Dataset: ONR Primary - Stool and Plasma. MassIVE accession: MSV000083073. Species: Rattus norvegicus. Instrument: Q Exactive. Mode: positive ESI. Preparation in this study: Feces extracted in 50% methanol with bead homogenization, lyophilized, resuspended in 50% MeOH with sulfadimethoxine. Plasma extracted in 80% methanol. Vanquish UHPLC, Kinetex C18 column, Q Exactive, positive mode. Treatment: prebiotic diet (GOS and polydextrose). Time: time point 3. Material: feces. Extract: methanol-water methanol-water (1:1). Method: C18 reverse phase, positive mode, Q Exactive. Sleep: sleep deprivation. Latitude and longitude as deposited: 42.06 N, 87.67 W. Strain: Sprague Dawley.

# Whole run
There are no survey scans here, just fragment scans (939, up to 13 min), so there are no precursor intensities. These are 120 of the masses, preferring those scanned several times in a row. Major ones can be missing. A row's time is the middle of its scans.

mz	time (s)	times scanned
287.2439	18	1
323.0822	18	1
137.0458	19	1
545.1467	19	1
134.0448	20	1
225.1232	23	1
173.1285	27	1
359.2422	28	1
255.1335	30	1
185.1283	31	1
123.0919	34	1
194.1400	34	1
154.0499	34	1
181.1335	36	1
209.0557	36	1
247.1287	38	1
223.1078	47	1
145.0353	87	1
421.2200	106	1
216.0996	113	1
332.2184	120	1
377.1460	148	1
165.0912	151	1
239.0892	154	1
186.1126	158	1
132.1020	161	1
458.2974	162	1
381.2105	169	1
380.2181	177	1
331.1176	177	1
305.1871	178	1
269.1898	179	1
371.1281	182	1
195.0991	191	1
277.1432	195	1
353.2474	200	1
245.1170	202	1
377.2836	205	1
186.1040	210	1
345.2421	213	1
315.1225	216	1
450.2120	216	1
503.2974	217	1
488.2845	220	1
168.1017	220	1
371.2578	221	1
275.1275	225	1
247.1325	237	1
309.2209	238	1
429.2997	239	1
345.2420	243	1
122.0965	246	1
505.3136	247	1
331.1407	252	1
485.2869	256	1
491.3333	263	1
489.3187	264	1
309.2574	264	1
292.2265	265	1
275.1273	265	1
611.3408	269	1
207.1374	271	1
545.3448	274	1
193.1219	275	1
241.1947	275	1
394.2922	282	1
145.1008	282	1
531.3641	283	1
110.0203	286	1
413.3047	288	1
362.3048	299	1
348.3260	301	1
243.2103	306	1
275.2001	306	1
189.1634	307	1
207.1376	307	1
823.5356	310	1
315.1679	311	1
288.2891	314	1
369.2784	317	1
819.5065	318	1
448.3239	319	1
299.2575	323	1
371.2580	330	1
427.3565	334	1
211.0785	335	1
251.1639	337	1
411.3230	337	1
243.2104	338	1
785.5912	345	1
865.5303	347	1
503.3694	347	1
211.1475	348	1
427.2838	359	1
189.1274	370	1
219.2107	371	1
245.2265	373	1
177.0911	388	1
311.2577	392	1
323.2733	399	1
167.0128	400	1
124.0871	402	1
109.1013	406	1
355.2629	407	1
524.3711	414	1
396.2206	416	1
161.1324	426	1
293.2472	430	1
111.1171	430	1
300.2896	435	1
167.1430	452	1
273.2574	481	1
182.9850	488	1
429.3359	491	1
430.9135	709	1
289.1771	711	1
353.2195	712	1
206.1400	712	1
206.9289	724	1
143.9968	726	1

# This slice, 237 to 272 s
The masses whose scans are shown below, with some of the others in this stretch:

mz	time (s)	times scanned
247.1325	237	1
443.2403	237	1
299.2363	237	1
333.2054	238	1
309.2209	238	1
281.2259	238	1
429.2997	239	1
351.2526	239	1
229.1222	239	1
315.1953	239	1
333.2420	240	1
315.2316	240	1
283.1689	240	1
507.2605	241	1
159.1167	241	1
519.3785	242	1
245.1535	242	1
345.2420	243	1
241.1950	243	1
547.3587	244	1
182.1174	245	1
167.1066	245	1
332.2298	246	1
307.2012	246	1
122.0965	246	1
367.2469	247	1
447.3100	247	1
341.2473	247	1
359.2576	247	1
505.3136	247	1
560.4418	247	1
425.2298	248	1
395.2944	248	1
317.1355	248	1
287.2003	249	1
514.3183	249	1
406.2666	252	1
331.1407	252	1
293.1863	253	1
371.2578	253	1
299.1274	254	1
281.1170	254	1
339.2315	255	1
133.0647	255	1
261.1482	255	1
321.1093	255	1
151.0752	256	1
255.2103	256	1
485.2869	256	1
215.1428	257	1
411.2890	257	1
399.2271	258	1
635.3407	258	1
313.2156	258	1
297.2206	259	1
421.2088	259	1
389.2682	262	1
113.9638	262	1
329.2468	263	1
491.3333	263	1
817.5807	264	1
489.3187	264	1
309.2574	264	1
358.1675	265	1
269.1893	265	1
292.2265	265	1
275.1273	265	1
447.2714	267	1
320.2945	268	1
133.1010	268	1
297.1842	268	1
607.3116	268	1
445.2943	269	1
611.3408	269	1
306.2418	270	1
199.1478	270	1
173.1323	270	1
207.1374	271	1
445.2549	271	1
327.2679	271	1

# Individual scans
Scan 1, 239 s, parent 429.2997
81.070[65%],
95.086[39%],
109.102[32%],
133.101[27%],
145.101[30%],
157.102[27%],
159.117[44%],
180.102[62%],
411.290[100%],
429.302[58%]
Mass differences fit H2O to 411.290. Low-mass fragments fit 159.117 C12H15+, 157.102 C12H13+, 145.101 C11H13+, 133.101 C10H13+, 109.102 C8H13+, 95.086 C7H11+, 81.070 C6H9+. No formula scored well. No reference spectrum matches.

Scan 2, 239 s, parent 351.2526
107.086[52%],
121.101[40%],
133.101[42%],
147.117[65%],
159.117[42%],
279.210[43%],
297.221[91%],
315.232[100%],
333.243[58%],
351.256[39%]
Ion C21H35O4+, likely [M+H]+ of C21H34O4; structure open. Estimated probability 0.95. Likely class: Steroids and steroid derivatives.
Peak formulas, by exact mass: 107.086: C8H11+; 121.101: C9H13+; 133.101: C10H13+; 147.117: C11H15+; 159.117: C12H15+; 279.210: C21H27+; 297.221: C21H29O+ (loss of 3 H2O); 315.232: C21H31O2+ (loss of 2 H2O); 333.243: C21H33O3+ (loss of H2O); 351.256: C21H35O4+ precursor
Chance of each structure for C21H34O4 [M+H]+: 3alpha,20alpha,21-Trihydroxy-5beta-pregnane-11-one, CC12CC(=O)C3C(CCC4CC(O)CCC43C)C1CCC2C(O)CO, p=0.30; Pregnanetriolone, CC(O)C1(O)CCC2C3CCC4CC(O)CCC4(C)C3C(=O)CC21C, p=0.07; something else, p=0.63

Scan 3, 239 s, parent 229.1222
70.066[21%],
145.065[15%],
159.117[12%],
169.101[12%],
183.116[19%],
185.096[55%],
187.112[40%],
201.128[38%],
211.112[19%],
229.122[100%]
Mass differences fit H2O to 211.112, CO to 201.128, C2H2O to 187.112, CH2O2 to 183.116. Low-mass fragments fit 169.101 C13H13+, 159.117 C12H15+, 70.066 C4H8N+. Possible markers: 70.066 (proline immonium). No formula scored well. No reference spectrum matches.

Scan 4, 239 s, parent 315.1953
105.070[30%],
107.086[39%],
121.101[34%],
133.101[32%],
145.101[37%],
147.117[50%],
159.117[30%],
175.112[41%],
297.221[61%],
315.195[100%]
Ion formula C20H27O3+; adduct and structure open. Estimated probability 1.00.
Peak formulas, by exact mass: 105.070: C8H9+; 107.086: C8H11+; 121.101: C9H13+; 133.101: C10H13+; 145.101: C11H13+; 147.117: C11H15+; 159.117: C12H15+; 175.112: C12H15O+; 315.195: C20H27O3+ precursor

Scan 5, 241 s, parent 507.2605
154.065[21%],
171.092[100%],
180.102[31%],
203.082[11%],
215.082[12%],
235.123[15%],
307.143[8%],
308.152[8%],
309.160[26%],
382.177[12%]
Best ion formula, uncertain: C28H35N4O5+. Estimated probability 0.54.
Peak formulas, by exact mass: 154.065: C11H8N+; 171.092: C11H11N2+; 180.102: C10H14NO2+; 203.082: C11H11N2O2+; 215.082: C12H11N2O2+; 235.123: C16H15N2+; 307.143: C19H19N2O2+; 309.160: C19H21N2O2+; 382.177: C21H24N3O4+

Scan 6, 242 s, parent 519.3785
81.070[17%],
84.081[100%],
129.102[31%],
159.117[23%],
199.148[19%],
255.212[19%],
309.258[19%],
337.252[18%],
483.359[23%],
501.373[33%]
Mass differences fit 2 H2O to 483.359. Low-mass fragments fit 159.117 C12H15+, 129.102 C6H13N2O+, 84.081 C5H10N+, 81.070 C6H9+. Possible markers: 84.081 (lysine or pipecolate immonium). No formula scored well. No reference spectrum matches.

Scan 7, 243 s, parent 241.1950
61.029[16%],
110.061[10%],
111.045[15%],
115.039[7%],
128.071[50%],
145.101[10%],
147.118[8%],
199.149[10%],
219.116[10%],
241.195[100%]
Ion formula C18H25+; adduct and structure open. A better scan would help confirm this.

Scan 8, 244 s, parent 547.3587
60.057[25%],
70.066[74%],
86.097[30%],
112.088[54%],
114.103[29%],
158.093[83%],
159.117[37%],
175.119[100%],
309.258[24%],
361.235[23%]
Low-mass fragments fit 159.117 C12H15+, 158.093 C6H12N3O2+, 114.103 C5H12N3+, 86.097 C5H12N+. Possible markers: 86.097 (leucine or isoleucine immonium). No formula scored well. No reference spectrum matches.

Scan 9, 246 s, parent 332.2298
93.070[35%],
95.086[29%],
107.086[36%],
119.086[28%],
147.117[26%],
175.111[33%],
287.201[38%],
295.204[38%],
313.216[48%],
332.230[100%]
Best ion formula, uncertain: C21H31O3+. What was isolated is the M+1 isotope of that ion. Estimated probability 0.84.

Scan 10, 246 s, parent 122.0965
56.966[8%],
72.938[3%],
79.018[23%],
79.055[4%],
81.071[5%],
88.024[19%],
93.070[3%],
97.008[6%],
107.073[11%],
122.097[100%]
Ion C8H12N+, likely [M+H]+ of C8H11N; structure open.

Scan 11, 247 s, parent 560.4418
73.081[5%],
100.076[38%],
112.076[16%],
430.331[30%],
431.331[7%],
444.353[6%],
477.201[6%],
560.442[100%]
Ion C33H58N3O4+, likely [M+H]+ of C33H57N3O4; structure open. Estimated probability 0.75.
Peak formulas, by exact mass: 100.076: C5H10NO+; 112.076: C6H10NO+; 430.331: C27H44NO3+; 431.331: C31H43O+; 560.442: C33H58N3O4+ precursor
Chance of each structure for C33H57N3O4 [M+H]+: CC(=O)NCCCCNCCCNC(=O)CC=C(C)C1CCC2C3C(O)CC4CC(O)CCC4(C)C3CCC12C (in silico), p=0.17; something else, p=0.83

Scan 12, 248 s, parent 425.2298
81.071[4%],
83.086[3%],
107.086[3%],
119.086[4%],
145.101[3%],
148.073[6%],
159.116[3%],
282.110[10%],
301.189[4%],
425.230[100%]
Ion formula C24H34NaO5+; adduct and structure open. A better scan would help confirm this. Estimated probability 0.95.
Peak formulas, by exact mass: 81.071: C6H9+; 83.086: C6H11+; 107.086: C8H11+; 119.086: C9H11+; 145.101: C11H13+; 159.116: C12H15+; 425.230: C24H34NaO5+ precursor

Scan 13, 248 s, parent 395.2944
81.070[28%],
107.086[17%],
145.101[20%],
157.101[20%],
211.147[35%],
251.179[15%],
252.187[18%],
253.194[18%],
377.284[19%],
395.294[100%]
Ion formula C27H39O2+; adduct and structure open. Estimated probability 1.00. Likely class: Steroids and steroid derivatives.
Peak formulas, by exact mass: 81.070: C6H9+; 107.086: C8H11+; 145.101: C11H13+; 157.101: C12H13+; 251.179: C19H23+; 252.187: C19H24+•; 253.194: C19H25+; 377.284: C27H37O+ (loss of H2O); 395.294: C27H39O2+ precursor

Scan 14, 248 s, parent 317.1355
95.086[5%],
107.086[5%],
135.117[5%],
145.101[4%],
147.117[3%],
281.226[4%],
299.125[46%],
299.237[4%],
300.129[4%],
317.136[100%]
Ion C16H22NaO5+, likely [M+Na]+ of C16H22O5; structure open. Estimated probability 0.87.
Peak formulas, by exact mass: 95.086: C7H11+; 107.086: C8H11+; 135.117: C10H15+; 145.101: C11H13+; 147.117: C11H15+; 299.125: C16H20NaO4+ (loss of H2O); 317.136: C16H22NaO5+ precursor

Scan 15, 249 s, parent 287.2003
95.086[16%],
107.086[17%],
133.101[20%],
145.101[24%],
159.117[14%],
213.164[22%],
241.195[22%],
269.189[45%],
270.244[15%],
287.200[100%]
Ion formula C19H27O2+; adduct and structure open. Estimated probability 1.00.
Peak formulas, by exact mass: 95.086: C7H11+; 107.086: C8H11+; 133.101: C10H13+; 145.101: C11H13+; 159.117: C12H15+; 213.164: C16H21+ (loss of C3H6O2); 241.195: C18H25+ (loss of CH2O2); 287.200: C19H27O2+ precursor

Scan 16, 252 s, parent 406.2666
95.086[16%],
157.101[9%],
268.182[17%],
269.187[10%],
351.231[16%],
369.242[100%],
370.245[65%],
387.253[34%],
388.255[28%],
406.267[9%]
Ion C24H37O5+, likely [M+H]+ of C24H36O5; structure open. Estimated probability 0.75. Likely class: Steroids and steroid derivatives. What was isolated is the M+1 isotope of that ion.

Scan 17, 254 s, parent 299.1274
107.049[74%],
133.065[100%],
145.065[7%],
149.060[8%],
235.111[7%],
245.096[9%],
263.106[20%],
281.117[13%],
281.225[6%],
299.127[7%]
[M+H]+, C18H18O4, O=C1OCC(Cc2cccc(O)c2)C1Cc1cccc(O)c1, Enterolactone [level 2] No standard was run, so an isomer is possible. Class: Lignans, neolignans and related compounds / Furanoid lignans.
Peak formulas, by exact mass: 107.049: C7H7O+ (*Cc1cccc(O)c1); 133.065: C9H9O+; 145.065: C10H9O+; 149.060: C9H9O2+; 235.111: C17H15O+ (loss of CH2O2 + H2O); 245.096: C18H13O+ (loss of 3 H2O); 263.106: C18H15O2+ (loss of 2 H2O); 281.117: C18H17O3+ (loss of H2O); 299.127: C18H19O4+ precursor

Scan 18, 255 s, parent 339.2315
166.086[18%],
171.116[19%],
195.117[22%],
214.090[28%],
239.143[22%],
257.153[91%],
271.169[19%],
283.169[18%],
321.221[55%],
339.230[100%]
Mass differences fit H2O to 321.221, C4H8 to 283.169, C5H8 to 271.169. Low-mass fragments fit 171.116 C13H15+. No formula scored well. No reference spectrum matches.

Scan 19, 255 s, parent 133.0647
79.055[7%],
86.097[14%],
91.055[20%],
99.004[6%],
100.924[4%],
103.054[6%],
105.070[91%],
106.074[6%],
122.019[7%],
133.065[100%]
Mass differences fit CO to 105.070, C2H2O to 91.055. Low-mass fragments fit 105.070 C8H9+, 103.054 C8H7+, 91.055 C7H7+, 86.097 C5H12N+. Possible markers: 91.055 (benzyl or tropylium). No formula scored well. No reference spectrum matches.

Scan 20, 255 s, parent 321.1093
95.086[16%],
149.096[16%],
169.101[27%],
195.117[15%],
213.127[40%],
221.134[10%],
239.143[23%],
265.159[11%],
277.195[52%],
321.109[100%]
Elutes with scan 17, and together they fit one molecule, C18H18O4, as [M+H]+ there and [M+Na]+ here. The ion is then C18H18NaO4+.
Peak formulas, by exact mass: 95.086: C7H11+; 149.096: C10H13O+; 169.101: C13H13+; 195.117: C15H15+; 213.127: C15H17O+; 321.109: C18H18NaO4+ precursor
Chance of each structure for C18H18O4 [M+Na]+: metochalcone, COc1ccc(C=CC(=O)c2ccc(OC)cc2OC)cc1, p=0.35; 5,7-dimethoxy-8-methyl-2-phenyl-2,3-dihydrochromen-4-one, COc1cc(OC)c2c(c1C)OC(c1ccccc1)CC2=O, p=0.05; something else, p=0.60

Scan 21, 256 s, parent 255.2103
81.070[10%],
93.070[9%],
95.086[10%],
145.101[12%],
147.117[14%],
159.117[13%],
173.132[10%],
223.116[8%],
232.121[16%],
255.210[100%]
Best ion formula, uncertain: C19H27+. Estimated probability 0.78.
Peak formulas, by exact mass: 81.070: C6H9+; 93.070: C7H9+; 95.086: C7H11+; 145.101: C11H13+; 147.117: C11H15+; 159.117: C12H15+ (loss of C7H12); 173.132: C13H17+ (loss of C6H10); 255.210: C19H27+ precursor

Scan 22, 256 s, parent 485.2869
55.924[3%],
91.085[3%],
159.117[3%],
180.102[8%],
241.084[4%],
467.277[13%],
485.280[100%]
Mass differences fit H2O to 467.277. Low-mass fragments fit 159.117 C12H15+. No formula scored well. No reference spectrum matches.

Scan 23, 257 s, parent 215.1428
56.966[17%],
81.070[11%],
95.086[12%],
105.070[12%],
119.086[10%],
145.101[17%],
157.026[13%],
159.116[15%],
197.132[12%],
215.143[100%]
Mass differences fit H2O to 197.132. Low-mass fragments fit 145.101 C11H13+, 119.086 C9H11+, 105.070 C8H9+, 95.086 C7H11+, 81.070 C6H9+. No formula scored well. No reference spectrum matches.

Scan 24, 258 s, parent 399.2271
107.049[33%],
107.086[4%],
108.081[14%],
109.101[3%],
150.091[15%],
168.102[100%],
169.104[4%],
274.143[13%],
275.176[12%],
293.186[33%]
Ion C23H31N2O4+, likely [M+H]+ of C23H30N2O4; structure open. Estimated probability 0.84.
Peak formulas, by exact mass: 107.049: C7H7O+; 108.081: C7H10N+; 150.091: C9H12NO+; 168.102: C9H14NO2+; 274.143: C16H20NO3+; 275.176: C16H23N2O2+; 293.186: C16H25N2O3+

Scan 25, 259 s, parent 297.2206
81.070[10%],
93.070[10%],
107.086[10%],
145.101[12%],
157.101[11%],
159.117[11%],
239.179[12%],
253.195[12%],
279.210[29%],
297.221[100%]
Ion formula C21H29O+; adduct and structure open. Estimated probability 1.00. Likely class: Steroids and steroid derivatives.
Peak formulas, by exact mass: 81.070: C6H9+; 93.070: C7H9+; 107.086: C8H11+; 145.101: C11H13+; 157.101: C12H13+; 159.117: C12H15+; 239.179: C18H23+ (loss of C3H6O); 253.195: C19H25+ (loss of C2H4O); 297.221: C21H29O+ precursor
Chance of each structure for C21H30O2 [M+H-H2O]+: 16-Dehydropregnenolone, CC(=O)C1=CCC2C3CC=C4CC(O)CCC4(C)C3CCC12C, p=0.15; 3alpha-Ethynyl-3-hydroxy-5alpha-androstan-17-one, C#CC1(O)CCC2(C)C(CCC3C4CCC(=O)C4(C)CCC32)C1, p=0.06; 17-alpha-Pregn-5-en-20-yne-3-beta,17-beta-diol, C#CC1(O)CCC2C3CC=C4CC(O)CCC4(C)C3CCC21C, p=0.05; C#CCC12CCC3C(CCC4CC(O)CCC43C)C1CCC2=O, p=0.05; CC12CCC3C(CC=C4CC(O)CCC43C)C1CCC2=CC=O, p=0.04; something else, p=0.65

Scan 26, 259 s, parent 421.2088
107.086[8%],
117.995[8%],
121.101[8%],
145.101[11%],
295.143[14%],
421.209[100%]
Comes out with scan 24, and together they fit one molecule, C23H30N2O4, as [M+H]+ there and [M+Na]+ here. That would make the ion C23H30N2NaO4+.
Peak formulas, by exact mass: 107.086: C8H11+; 121.101: C9H13+; 145.101: C11H13+; 421.209: C23H30N2NaO4+ precursor

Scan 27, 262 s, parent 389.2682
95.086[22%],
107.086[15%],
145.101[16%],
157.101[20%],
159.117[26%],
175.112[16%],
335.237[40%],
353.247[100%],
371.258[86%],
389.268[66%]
Ion C24H37O4+, likely [M+H-2H2O]+ of C24H40O6; structure open. Estimated probability 0.83. Likely class: Steroids and steroid derivatives.
Peak formulas, by exact mass: 95.086: C7H11+; 107.086: C8H11+; 145.101: C11H13+; 157.101: C12H13+; 159.117: C12H15+; 175.112: C12H15O+; 335.237: C24H31O+ (loss of 3 H2O); 353.247: C24H33O2+ (loss of 2 H2O); 371.258: C24H35O3+ (loss of H2O); 389.268: C24H37O4+ precursor
Chance of each structure: 3beta,7alpha,12alpha-Trihydroxychol-5-en-24-oic Acid, CC(CCC(=O)O)C1CCC2C3C(O)C=C4CC(O)CCC4(C)C3CC(O)C12C as [M+H-H2O]+, p=0.11; CC(CCC(=O)O)C1CCC2C3C(O)C(O)C4CC(O)CCC4(C)C3CC(O)C12C as [M+H-2H2O]+, p=0.05; CC(CCC(=O)O)C1CCC2C3C(=O)C(O)C4CC(O)CCC4(C)C3CCC12C as [M+H-H2O]+, p=0.04; something else, p=0.80

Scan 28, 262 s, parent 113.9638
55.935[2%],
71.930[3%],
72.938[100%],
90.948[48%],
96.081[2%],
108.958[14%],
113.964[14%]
Likely iron adduct ion: FeC2H4NO+. Estimated probability 0.97.

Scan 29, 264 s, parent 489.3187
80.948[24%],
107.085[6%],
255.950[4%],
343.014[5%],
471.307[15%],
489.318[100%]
Best ion formula, uncertain: C27H46NaO6+.

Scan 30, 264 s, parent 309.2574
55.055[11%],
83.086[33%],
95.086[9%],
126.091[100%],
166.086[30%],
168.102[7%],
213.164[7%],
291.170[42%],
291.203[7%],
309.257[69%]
Best ion formula, uncertain: C23H33+. May be an in-source fragment. Much of the strong signal is not assigned to this ion.

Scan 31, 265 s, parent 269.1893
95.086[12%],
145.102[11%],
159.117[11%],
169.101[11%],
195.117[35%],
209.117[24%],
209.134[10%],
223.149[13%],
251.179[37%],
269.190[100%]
Best ion formula, uncertain: C19H25O+. Estimated probability 0.76.
Peak formulas, by exact mass: 95.086: C7H11+; 145.102: C11H13+; 159.117: C12H15+; 169.101: C13H13+; 195.117: C15H15+ (loss of C4H10O); 223.149: C17H19+ (loss of C2H6O); 251.179: C19H23+ (loss of H2O); 269.190: C19H25O+ precursor
Chance of each structure for C19H24O [M+H]+: CC12C=CC=C1C1=CCC3CC(=O)CCC3(C)C1CC2, p=0.13; something else, p=0.87

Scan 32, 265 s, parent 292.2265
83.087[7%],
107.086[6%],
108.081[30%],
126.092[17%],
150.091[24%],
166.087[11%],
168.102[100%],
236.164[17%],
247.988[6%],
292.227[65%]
Ion formula C18H30NO2+; adduct and structure open. Estimated probability 0.99.
Peak formulas, by exact mass: 83.087: C6H11+; 107.086: C8H11+; 108.081: C7H10N+; 126.092: C7H12NO+; 150.091: C9H12NO+; 166.087: C9H12NO2+; 168.102: C9H14NO2+; 236.164: C14H22NO2+ (loss of C4H8); 292.227: C18H30NO2+ precursor

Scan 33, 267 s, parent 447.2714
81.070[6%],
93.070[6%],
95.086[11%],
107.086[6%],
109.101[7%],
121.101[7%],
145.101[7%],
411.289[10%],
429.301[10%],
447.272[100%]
Ion C24H40NaO6+, likely [M+Na]+ of C24H40O6; structure open. Estimated probability 0.86.
Peak formulas, by exact mass: 81.070: C6H9+; 93.070: C7H9+; 95.086: C7H11+; 107.086: C8H11+; 109.101: C8H13+; 121.101: C9H13+; 145.101: C11H13+; 447.272: C24H40NaO6+ precursor

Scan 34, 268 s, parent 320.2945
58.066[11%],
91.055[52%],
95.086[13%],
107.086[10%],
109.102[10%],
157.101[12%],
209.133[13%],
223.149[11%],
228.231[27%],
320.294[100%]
Best ion formula, uncertain: C21H38NO+. Estimated probability 0.77.
Peak formulas, by exact mass: 58.066: C3H8N+; 91.055: C7H7+; 95.086: C7H11+; 107.086: C8H11+; 109.102: C8H13+; 157.101: C12H13+; 320.294: C21H38NO+ precursor
Chance of each structure: Funtumidine, CC(O)C1CCC2C3CCC4CC(N)CCC4(C)C3CCC12C as [M+H]+, p=0.13; benzyl-(2-hydroxydodecyl)-dimethylazanium, CCCCCCCCCCC(O)C[N+](C)(C)Cc1ccccc1 as [M]+, p=0.08; CC(N)C1CCC2C3CCC4CC(O)CCC4(C)C3CCC12C as [M+H]+, p=0.07; something else, p=0.72

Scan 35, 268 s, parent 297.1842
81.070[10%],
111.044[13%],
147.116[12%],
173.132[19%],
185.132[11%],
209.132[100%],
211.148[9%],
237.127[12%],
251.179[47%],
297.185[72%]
[M+H]+ of C20H24O2; a weak lead is CC(C)c1ccc2c(c1)CCC1C3=C(CCC21C)C(=O)OC3 or something close to it. Estimated probability 0.52.
Peak formulas, by exact mass: 81.070: C6H9+; 111.044: C6H7O2+; 147.116: C11H15+; 173.132: C13H17+; 185.132: C14H17+; 209.132: C16H17+ (loss of C4H8O2); 211.148: C16H19+ (loss of C4H6O2); 251.179: C19H23+ (loss of CH2O2); 297.185: C20H25O2+ precursor
Chance of each structure for C20H24O2 [M+H]+: CC(C)c1ccc2c(c1)CCC1C3=C(CCC21C)C(=O)OC3, p=0.44; something else, p=0.56

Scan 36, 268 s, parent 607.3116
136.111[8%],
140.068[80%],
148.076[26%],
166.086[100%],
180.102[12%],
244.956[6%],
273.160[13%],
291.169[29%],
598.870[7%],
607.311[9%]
Ion C33H43N4O7+, likely [M+H]+ of C33H42N4O7; structure open. Estimated probability 0.75. Likely class: Tetrapyrroles and derivatives. A better scan would help confirm this.
Peak formulas, by exact mass: 136.111: C9H14N+; 148.076: C9H10NO+; 166.086: C9H12NO2+; 180.102: C10H14NO2+; 273.160: C16H21N2O2+; 607.311: C33H43N4O7+ precursor

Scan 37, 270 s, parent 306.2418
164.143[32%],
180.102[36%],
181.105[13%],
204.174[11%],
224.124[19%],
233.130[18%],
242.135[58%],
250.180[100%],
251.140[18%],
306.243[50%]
Best ion formula, uncertain: C19H32NO2+. Estimated probability 0.66.
Peak formulas, by exact mass: 164.143: C11H18N+; 180.102: C10H14NO2+; 204.174: C14H22N+; 250.180: C15H24NO2+ (loss of C4H8); 306.243: C19H32NO2+ precursor

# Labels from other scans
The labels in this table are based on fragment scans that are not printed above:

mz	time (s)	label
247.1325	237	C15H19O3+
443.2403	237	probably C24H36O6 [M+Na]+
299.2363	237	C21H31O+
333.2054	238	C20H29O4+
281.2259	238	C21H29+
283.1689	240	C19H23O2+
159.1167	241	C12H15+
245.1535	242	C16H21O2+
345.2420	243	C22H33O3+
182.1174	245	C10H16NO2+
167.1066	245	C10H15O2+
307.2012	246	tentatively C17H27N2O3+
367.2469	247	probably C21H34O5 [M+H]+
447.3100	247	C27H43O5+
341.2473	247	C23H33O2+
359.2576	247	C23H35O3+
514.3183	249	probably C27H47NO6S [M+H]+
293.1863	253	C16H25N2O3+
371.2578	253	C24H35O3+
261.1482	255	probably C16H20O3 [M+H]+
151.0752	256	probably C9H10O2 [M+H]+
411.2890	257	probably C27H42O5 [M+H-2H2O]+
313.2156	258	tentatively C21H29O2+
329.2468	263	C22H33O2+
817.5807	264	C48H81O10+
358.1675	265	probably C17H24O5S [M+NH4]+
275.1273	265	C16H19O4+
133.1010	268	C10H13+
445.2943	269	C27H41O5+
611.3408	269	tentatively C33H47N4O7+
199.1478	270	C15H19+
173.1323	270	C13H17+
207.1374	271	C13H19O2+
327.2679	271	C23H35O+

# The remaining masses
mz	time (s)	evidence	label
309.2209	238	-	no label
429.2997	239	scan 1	no label
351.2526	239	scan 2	probably C21H34O4 [M+H]+
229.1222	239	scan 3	no label
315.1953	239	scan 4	C20H27O3+
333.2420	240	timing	probably [M+H-H2O]+ of the molecule that gives 351.2526 (C21H34O4)
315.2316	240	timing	probably [M+H-2H2O]+ of the molecule that gives 351.2526 (C21H34O4)
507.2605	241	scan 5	tentatively C28H35N4O5+
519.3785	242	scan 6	no label
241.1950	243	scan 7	probably C18H25+
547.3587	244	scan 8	no label
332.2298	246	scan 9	perhaps an isotope peak of C21H31O3+
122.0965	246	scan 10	probably C8H11N [M+H]+
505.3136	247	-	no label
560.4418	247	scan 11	probably C33H57N3O4 [M+H]+
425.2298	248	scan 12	probably C24H34NaO5+
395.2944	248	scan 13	C27H39O2+
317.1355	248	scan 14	probably C16H22O5 [M+Na]+
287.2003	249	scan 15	C19H27O2+
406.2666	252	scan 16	perhaps an isotope peak of C24H37O5+
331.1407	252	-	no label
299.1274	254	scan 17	putatively Enterolactone, C18H18O4 [M+H]+
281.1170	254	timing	probably [M+H-H2O]+ of the molecule that gives 299.1274 (putatively Enterolactone)
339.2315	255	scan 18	no label
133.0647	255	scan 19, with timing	probably [M+H-H2O]+ of the molecule that gives 151.0752 (C9H10O2)
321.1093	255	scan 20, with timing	probably [M+Na]+ of the molecule that gives 299.1274 (putatively Enterolactone)
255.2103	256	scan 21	tentatively C19H27+
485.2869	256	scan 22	no label
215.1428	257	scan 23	no label
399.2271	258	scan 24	probably C23H30N2O4 [M+H]+
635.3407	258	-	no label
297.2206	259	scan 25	C21H29O+
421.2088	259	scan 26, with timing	probably [M+Na]+ of the molecule that gives 399.2271 (C23H30N2O4)
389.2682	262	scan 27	probably C24H40O6 [M+H-2H2O]+
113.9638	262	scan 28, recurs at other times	probably an iron adduct ion (perhaps background, or a peak's tail)
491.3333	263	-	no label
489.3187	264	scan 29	tentatively C27H46NaO6+
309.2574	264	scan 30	tentatively C23H33+ (the spectrum may be mixed)
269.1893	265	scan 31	tentatively C19H25O+
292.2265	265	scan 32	C18H30NO2+
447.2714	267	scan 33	probably C24H40O6 [M+Na]+
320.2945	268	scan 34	tentatively C21H38NO+
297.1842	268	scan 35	tentatively CC(C)c1ccc2c(c1)CCC1C3=C(CCC21C)C(=O)OC3 or an isomer, C20H24O2 [M+H]+
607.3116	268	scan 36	probably C33H42N4O7 [M+H]+
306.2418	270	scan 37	tentatively C19H32NO2+
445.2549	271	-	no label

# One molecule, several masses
- At 239 s, 3 masses probably come from one molecule, C21H34O4: 351.2526 [M+H]+, 333.2420 [M+H-H2O]+ and 315.2316 [M+H-2H2O]+.
- At 254 s, 3 masses probably come from one molecule, putatively Enterolactone (C18H18O4): 299.1274 [M+H]+, 321.1093 [M+Na]+ and 281.1170 [M+H-H2O]+.
- At 256 s, 2 masses probably come from one molecule, C9H10O2: 151.0752 [M+H]+ and 133.0647 [M+H-H2O]+.
- At 258 s, 2 masses probably come from one molecule, C23H30N2O4: 399.2271 [M+H]+ and 421.2088 [M+Na]+.